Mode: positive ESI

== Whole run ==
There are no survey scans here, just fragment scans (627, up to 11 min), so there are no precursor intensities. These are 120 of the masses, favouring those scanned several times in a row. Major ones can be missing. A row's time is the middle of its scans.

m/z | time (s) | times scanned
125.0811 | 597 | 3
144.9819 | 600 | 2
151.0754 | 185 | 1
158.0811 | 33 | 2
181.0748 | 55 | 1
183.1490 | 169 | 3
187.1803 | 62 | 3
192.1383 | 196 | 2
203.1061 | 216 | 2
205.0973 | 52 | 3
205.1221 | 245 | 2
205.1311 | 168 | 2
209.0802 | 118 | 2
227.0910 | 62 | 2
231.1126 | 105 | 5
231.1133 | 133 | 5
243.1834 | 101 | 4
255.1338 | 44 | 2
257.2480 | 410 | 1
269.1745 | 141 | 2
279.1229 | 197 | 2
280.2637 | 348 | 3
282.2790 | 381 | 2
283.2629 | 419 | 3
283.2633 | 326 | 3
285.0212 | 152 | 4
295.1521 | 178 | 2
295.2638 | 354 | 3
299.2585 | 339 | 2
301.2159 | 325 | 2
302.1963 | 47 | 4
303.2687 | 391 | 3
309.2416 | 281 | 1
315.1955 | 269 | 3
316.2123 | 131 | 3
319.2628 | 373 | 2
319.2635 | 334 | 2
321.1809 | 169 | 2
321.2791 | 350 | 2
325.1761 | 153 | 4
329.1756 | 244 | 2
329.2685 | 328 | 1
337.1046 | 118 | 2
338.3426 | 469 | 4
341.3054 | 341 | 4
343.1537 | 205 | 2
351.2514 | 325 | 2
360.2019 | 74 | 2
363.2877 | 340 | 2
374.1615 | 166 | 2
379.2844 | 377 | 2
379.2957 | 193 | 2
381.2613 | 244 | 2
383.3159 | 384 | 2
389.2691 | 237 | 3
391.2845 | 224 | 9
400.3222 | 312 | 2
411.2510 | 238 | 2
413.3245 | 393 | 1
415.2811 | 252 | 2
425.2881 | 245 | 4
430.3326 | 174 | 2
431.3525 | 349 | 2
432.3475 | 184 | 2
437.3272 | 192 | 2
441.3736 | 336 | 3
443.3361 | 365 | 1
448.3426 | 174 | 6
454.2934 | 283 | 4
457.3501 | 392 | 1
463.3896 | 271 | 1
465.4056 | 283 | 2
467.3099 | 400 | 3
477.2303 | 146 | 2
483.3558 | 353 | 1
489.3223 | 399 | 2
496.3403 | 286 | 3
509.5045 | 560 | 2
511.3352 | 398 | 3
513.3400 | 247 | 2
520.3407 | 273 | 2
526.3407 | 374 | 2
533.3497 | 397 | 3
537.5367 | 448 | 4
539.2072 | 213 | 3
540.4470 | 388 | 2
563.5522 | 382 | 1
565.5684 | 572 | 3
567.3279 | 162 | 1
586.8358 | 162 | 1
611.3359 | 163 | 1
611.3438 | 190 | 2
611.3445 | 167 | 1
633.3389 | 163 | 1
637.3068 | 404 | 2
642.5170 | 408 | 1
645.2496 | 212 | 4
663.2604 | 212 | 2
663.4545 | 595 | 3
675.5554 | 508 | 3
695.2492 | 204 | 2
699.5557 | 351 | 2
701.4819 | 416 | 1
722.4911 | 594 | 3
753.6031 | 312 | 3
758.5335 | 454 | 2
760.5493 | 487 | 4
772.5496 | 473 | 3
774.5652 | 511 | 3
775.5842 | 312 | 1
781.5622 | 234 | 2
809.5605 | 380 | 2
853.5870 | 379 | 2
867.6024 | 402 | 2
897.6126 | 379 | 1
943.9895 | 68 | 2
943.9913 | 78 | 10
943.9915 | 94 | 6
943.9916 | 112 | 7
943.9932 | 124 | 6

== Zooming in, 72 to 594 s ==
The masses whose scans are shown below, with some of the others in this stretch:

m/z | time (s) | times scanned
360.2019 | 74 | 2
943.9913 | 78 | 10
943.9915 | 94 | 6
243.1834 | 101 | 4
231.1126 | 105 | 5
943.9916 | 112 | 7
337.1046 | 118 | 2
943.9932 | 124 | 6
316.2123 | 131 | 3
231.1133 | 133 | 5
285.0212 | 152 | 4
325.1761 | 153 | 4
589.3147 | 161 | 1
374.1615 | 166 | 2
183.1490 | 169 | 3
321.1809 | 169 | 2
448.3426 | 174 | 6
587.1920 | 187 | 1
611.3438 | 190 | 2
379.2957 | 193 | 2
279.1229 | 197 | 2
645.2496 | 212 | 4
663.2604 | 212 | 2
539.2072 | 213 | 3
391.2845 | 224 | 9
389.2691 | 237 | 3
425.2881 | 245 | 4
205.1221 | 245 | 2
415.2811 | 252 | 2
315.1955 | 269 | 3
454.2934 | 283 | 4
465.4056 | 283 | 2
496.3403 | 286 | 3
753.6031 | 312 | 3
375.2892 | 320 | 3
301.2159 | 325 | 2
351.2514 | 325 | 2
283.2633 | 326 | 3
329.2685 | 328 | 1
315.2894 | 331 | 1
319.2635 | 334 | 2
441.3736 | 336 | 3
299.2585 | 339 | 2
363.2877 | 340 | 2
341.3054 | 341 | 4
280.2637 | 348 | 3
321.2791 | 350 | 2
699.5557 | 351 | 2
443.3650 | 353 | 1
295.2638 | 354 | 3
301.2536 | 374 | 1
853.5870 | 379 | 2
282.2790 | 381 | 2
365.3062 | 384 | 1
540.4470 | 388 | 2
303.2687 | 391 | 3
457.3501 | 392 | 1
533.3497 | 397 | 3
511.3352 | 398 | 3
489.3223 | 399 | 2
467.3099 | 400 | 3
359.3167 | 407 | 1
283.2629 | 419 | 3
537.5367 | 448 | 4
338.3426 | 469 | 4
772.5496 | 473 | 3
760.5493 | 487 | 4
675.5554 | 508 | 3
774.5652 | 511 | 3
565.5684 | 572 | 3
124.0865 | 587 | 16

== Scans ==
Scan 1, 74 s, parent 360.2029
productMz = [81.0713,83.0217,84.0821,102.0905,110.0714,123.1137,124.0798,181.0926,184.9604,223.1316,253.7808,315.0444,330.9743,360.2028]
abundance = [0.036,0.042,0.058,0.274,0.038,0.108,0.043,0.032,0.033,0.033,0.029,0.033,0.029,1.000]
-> By mass alone: 110.0714 C5H8N3+. Formula: undetermined. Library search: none.

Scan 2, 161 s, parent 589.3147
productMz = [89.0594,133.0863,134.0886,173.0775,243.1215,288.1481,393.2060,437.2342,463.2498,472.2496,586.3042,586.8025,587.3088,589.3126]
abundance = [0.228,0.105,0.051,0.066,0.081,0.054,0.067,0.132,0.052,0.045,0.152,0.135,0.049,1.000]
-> By mass alone: 89.0594 C4H9O2+. Commonly read as 89.0594 (polyethylene glycol unit), though other structures fit. Formula: undetermined. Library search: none.

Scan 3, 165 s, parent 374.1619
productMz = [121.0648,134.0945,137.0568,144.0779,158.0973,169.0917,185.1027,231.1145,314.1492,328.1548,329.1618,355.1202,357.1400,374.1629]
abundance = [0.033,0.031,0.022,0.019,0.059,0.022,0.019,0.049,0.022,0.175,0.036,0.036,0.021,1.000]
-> Precursor loses CH2O2 to 328.1548. By mass alone: 121.0648 C8H9O+. Formula: undetermined. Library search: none.

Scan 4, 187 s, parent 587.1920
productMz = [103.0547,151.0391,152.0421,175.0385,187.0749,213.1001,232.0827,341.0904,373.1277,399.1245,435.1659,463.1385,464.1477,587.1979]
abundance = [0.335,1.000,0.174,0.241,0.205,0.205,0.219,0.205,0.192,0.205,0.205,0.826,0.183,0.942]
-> Tentative formulas, best first: C30H31F3N2O5P+, score 0.08. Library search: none.

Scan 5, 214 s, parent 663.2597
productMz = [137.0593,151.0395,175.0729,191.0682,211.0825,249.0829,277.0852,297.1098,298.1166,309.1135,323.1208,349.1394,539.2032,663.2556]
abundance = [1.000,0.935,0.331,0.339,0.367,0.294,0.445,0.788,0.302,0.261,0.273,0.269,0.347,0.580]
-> Best formula C28H33F3N10O6 as [M+H]+; not identified further.
Annotated peaks:
- 663.2556 C28H34F3N10O6+ (precursor)
- 137.0593 C8H9O2+

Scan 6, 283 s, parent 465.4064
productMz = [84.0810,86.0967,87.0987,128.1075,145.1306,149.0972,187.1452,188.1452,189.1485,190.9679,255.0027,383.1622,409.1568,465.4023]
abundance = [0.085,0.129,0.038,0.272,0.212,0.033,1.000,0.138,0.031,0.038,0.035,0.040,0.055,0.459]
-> By mass alone: 86.0967 C5H12N+, 84.0810 C5H10N+. Formula: undetermined. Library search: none.

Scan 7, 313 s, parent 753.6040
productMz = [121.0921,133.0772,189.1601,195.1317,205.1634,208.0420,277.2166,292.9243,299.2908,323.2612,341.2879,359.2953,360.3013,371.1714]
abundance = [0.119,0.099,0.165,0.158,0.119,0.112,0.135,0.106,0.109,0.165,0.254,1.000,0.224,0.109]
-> Ion formula probably C48H81O6+.

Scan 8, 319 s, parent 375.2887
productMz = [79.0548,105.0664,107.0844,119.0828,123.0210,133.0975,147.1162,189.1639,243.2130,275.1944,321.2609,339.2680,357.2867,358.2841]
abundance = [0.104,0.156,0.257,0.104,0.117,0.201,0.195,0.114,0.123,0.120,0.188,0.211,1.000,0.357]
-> Ion formula probably C24H39O3+. Some main peaks are unassigned, so the spectrum may be mixed.

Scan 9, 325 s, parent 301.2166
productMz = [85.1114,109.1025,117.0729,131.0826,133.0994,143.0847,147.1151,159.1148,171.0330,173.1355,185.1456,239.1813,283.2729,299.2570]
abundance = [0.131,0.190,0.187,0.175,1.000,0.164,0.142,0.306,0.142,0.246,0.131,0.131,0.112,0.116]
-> Ion formula probably C20H29O2+. Some main peaks are unassigned, so the spectrum may be mixed.

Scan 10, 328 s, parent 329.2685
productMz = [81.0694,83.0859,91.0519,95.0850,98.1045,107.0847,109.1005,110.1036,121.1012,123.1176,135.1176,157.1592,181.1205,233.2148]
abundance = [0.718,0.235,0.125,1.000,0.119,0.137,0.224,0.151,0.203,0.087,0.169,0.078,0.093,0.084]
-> Ion formula probably C19H37O4+. The call may need more than this one scan. (p = 0.82).
Annotated peaks:
- 157.1592 C10H21O+
- 121.1012 C9H13+
- 109.1005 C8H13+
- 107.0847 C8H11+
- 95.0850 C7H11+
- 83.0859 C6H11+
- 81.0694 C6H9+

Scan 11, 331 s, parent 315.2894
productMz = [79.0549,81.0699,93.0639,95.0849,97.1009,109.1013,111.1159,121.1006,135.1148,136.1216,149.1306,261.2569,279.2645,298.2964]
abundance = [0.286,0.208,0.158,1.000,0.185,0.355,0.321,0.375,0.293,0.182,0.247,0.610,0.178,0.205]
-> Composition C19H39O3+; not identified further. (p = 0.93).
Annotated peaks:
- 261.2569 C19H33+
- 121.1006 C9H13+
- 111.1159 C8H15+
- 109.1013 C8H13+
- 97.1009 C7H13+
- 95.0849 C7H11+
- 81.0699 C6H9+
- 79.0549 C6H7+

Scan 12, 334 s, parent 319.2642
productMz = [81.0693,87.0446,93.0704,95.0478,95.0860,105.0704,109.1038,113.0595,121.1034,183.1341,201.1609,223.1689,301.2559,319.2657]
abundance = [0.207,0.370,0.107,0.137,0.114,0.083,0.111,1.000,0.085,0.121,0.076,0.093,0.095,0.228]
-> Composition C21H35O2+; not identified further. A better scan would help confirm this. (p = 0.90).
Annotated peaks:
- 319.2657 C21H35O2+ (precursor)
- 223.1689 C14H23O2+
- 113.0595 C6H9O2+
- 105.0704 C8H9+
- 95.0860 C7H11+
- 93.0704 C7H9+
- 87.0446 C4H7O2+
- 81.0693 C6H9+
Chance of each structure for C21H34O2 [M+H]+:
- 3alpha-hydroxy-5alpha-pregnan-20-one, CC(=O)C1CCC2C3CCC4CC(O)CCC4(C)C3CCC12C (0.20)
- CC(=O)OC1CCC2C3CCC4CCCCC4(C)C3CCC12C (0.05)
- CC(=O)OC1CCCC2CCC3C4CCCC4(C)CCC3C21C (0.05)
- something else (0.70)

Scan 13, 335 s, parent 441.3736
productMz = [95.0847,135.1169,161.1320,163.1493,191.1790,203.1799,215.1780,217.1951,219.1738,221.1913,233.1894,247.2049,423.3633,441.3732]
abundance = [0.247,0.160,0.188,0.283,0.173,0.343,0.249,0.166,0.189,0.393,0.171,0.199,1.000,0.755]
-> Composition C30H49O2+; not identified further.

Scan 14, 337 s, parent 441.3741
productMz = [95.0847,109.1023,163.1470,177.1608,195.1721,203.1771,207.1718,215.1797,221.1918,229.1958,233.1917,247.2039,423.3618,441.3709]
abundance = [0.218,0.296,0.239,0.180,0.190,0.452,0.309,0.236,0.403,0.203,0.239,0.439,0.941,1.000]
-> Composition C30H49O2+; not identified further. A better scan would help confirm this.

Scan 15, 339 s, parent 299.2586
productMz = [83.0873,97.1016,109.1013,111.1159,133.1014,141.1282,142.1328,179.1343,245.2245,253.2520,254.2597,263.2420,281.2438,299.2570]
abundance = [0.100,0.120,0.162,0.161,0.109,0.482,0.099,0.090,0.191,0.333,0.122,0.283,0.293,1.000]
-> Composition C18H35O3+; not identified further. A better scan would help confirm this.

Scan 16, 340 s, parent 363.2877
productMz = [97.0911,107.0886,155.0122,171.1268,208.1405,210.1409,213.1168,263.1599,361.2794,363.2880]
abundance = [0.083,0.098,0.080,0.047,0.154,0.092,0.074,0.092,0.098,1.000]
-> Composition C21H40NaO3+; not identified further. Another ion of the same compound would help confirm this.

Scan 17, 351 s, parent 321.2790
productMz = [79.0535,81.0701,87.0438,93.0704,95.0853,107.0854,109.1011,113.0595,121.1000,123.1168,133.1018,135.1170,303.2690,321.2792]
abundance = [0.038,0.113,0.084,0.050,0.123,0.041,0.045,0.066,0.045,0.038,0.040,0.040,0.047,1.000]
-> Composition C21H37O2+; not identified further. (p = 1.00).
Annotated peaks:
- 321.2792 C21H37O2+ (precursor)
- 135.1170 C10H15+
- 133.1018 C10H13+
- 123.1168 C9H15+
- 121.1000 C9H13+
- 113.0595 C6H9O2+
- 109.1011 C8H13+
- 107.0854 C8H11+
- 95.0853 C7H11+
- 93.0704 C7H9+
- 87.0438 C4H7O2+
- 81.0701 C6H9+
- 79.0535 C6H7+

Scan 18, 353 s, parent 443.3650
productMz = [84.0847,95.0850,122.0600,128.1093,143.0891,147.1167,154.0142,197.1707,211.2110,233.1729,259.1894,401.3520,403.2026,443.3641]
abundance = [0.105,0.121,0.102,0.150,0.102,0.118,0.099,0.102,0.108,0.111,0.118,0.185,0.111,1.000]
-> By mass alone: 147.1167 C11H15+, 122.0600 C7H8NO+, 95.0850 C7H11+. Formula: undetermined. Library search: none.

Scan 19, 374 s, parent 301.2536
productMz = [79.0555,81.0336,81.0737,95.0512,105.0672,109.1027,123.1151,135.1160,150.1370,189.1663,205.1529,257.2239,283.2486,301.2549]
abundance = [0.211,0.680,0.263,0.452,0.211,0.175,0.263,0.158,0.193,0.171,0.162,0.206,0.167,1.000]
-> By mass alone: 81.0336 C5H5O+. Formula: undetermined. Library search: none.

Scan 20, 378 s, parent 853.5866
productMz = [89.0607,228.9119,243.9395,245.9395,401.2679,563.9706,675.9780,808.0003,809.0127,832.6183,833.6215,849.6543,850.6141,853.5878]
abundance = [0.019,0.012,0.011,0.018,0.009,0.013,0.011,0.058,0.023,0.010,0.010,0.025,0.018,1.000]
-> Formula: undetermined. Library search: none.

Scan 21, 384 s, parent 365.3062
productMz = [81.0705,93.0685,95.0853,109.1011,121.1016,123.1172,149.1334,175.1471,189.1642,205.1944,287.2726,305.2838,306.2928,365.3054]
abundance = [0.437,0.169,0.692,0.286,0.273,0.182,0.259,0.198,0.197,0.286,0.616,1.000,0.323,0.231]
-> Composition C23H41O3+; not identified further. (p = 1.00).
Annotated peaks:
- 365.3054 C23H41O3+ (precursor)
- 305.2838 C21H37O+
- 287.2726 C21H35+
- 205.1944 C15H25+
- 189.1642 C14H21+
- 175.1471 C13H19+
- 123.1172 C9H15+
- 121.1016 C9H13+
- 109.1011 C8H13+
- 95.0853 C7H11+
- 81.0705 C6H9+

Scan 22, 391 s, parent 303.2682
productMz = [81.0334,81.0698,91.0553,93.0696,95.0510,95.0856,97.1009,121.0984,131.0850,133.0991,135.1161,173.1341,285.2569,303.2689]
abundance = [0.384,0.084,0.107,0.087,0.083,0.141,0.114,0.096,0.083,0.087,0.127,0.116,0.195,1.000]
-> Composition C21H35O+; not identified further. (p = 0.98).
Annotated peaks:
- 303.2689 C21H35O+ (precursor)
- 285.2569 C21H33+
- 135.1161 C10H15+
- 131.0850 C10H11+
- 97.1009 C7H13+
- 95.0856 C7H11+
- 93.0696 C7H9+
- 81.0698 C6H9+
- 81.0334 C5H5O+
Chance of each structure for C21H34O [M+H]+:
- pregnan-21-al, CC12CCC3C(CCC4CCCCC43C)C1CCC2CC=O (0.11)
- CCC1CCC2C3CCC4CCCC(=O)C4(C)C3CCC12C (0.06)
- CC1CC2CCC3C4CCC(=O)C4(C)CCC3C2(C)CC1C (0.04)
- CCC1CCC2C3CCC4CC(=O)CCC4(C)C3CCC12C (0.04)
- something else (0.75)

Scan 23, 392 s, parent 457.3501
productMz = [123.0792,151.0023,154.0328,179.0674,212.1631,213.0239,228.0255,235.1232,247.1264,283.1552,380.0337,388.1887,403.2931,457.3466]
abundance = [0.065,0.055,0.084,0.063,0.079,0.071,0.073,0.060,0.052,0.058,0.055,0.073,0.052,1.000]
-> Ion formula probably C24H50NaO6+. Another ion of the same compound would help confirm this.

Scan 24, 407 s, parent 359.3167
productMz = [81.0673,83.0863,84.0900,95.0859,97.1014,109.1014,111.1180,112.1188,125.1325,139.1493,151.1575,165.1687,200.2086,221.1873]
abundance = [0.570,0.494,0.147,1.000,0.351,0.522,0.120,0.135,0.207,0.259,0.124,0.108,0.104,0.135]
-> By mass alone: 125.1325 C9H17+, 97.1014 C7H13+. Formula: undetermined. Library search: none.

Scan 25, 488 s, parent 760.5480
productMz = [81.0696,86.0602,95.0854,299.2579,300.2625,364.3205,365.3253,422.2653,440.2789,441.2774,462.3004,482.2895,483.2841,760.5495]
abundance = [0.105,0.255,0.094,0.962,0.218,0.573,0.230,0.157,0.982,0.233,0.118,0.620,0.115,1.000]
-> By mass alone: 95.0854 C7H11+, 86.0602 C4H8NO+, 81.0696 C6H9+. Formula: undetermined. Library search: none.

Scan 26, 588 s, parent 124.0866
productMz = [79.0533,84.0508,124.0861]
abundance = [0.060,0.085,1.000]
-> Composition C6H10N3+; not identified further. A better scan would help confirm this.

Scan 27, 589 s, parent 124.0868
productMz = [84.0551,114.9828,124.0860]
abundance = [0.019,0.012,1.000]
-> Ion C6H10N3+, likely [M+H]+ of C6H9N3; structure open. (p = 0.82).
Annotated peaks:
- 124.0860 C6H10N3+ (precursor)
- 84.0551 C3H6N3+

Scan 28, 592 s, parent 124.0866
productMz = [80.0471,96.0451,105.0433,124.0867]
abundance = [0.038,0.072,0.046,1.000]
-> Ion formula probably C6H10N3+. A better scan would help confirm this.

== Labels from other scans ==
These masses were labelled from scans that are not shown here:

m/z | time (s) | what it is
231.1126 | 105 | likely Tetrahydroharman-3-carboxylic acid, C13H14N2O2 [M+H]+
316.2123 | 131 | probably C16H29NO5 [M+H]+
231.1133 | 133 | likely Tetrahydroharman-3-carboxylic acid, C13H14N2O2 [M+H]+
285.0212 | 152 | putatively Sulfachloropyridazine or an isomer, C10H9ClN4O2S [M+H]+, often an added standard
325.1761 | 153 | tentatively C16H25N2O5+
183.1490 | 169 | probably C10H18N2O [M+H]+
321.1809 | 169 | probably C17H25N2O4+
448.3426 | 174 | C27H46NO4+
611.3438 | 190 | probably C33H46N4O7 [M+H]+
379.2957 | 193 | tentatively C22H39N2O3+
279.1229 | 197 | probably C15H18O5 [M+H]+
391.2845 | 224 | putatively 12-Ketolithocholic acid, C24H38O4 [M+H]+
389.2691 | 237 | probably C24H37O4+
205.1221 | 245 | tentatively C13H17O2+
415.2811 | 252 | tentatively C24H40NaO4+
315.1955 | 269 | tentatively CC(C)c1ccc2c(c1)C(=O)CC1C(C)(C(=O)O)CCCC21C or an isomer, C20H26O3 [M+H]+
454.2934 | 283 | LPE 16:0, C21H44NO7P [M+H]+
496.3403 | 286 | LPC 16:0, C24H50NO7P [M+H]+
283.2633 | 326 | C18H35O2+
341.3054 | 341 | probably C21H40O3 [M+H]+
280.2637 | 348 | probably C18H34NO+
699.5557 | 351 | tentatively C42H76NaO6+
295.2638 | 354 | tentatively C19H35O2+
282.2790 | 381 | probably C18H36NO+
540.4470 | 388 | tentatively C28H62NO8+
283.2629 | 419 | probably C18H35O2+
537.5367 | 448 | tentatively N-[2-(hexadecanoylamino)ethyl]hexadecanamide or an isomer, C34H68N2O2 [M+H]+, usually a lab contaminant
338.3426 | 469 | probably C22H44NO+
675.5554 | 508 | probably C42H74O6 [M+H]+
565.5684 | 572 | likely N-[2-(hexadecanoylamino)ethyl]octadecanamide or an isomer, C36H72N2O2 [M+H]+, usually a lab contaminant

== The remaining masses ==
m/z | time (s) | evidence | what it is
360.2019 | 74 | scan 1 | unknown
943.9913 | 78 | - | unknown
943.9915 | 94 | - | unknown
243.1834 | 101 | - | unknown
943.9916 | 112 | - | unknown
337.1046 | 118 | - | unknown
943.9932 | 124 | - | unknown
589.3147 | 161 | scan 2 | unknown
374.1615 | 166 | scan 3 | unknown
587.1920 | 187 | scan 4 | unknown
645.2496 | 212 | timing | probably [M+H-H2O]+ of the molecule that gives 663.2604 (C28H33F3N10O6)
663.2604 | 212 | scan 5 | probably C28H33F3N10O6 [M+H]+
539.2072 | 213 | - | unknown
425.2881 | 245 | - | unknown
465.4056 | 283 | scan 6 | unknown
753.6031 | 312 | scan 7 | tentatively C48H81O6+
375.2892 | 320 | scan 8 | tentatively C24H39O3+ (the spectrum may be mixed)
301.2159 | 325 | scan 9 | tentatively C20H29O2+ (the spectrum may be mixed)
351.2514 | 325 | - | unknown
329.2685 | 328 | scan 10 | tentatively C19H37O4+
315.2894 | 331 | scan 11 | C19H39O3+
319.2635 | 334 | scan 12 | probably C21H35O2+
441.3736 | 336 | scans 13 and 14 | probably C30H49O2+
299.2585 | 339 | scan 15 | probably C18H35O3+
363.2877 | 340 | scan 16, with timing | probably [M+Na]+ of the molecule that gives 341.3054 (C21H40O3)
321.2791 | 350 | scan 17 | C21H37O2+
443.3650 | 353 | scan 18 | unknown
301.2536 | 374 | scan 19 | unknown
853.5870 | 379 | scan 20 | unknown
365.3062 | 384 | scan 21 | C23H41O3+
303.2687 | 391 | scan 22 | C21H35O+
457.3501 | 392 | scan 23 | tentatively C24H50NaO6+
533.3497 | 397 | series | probably a PEG-type polymer or detergent, one of a series 44.026 Da apart in neutral mass
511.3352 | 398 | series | probably a PEG-type polymer or detergent, one of a series 44.026 Da apart in neutral mass
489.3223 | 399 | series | probably a PEG-type polymer or detergent, one of a series 44.026 Da apart in neutral mass
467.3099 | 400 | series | probably a PEG-type polymer or detergent, one of a series 44.026 Da apart in neutral mass
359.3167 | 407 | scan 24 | unknown
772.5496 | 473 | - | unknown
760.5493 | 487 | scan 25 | unknown
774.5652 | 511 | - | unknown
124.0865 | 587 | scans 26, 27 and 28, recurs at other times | probably C6H9N3 [M+H]+ (perhaps background, or a peak's tail)

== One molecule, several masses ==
- At 212 s, 2 masses probably come from one molecule, C28H33F3N10O6: 663.2604 [M+H]+ and 645.2496 [M+H-H2O]+.
- At 341 s, 2 masses probably come from one molecule, C21H40O3: 341.3054 [M+H]+ and 363.2877 [M+Na]+.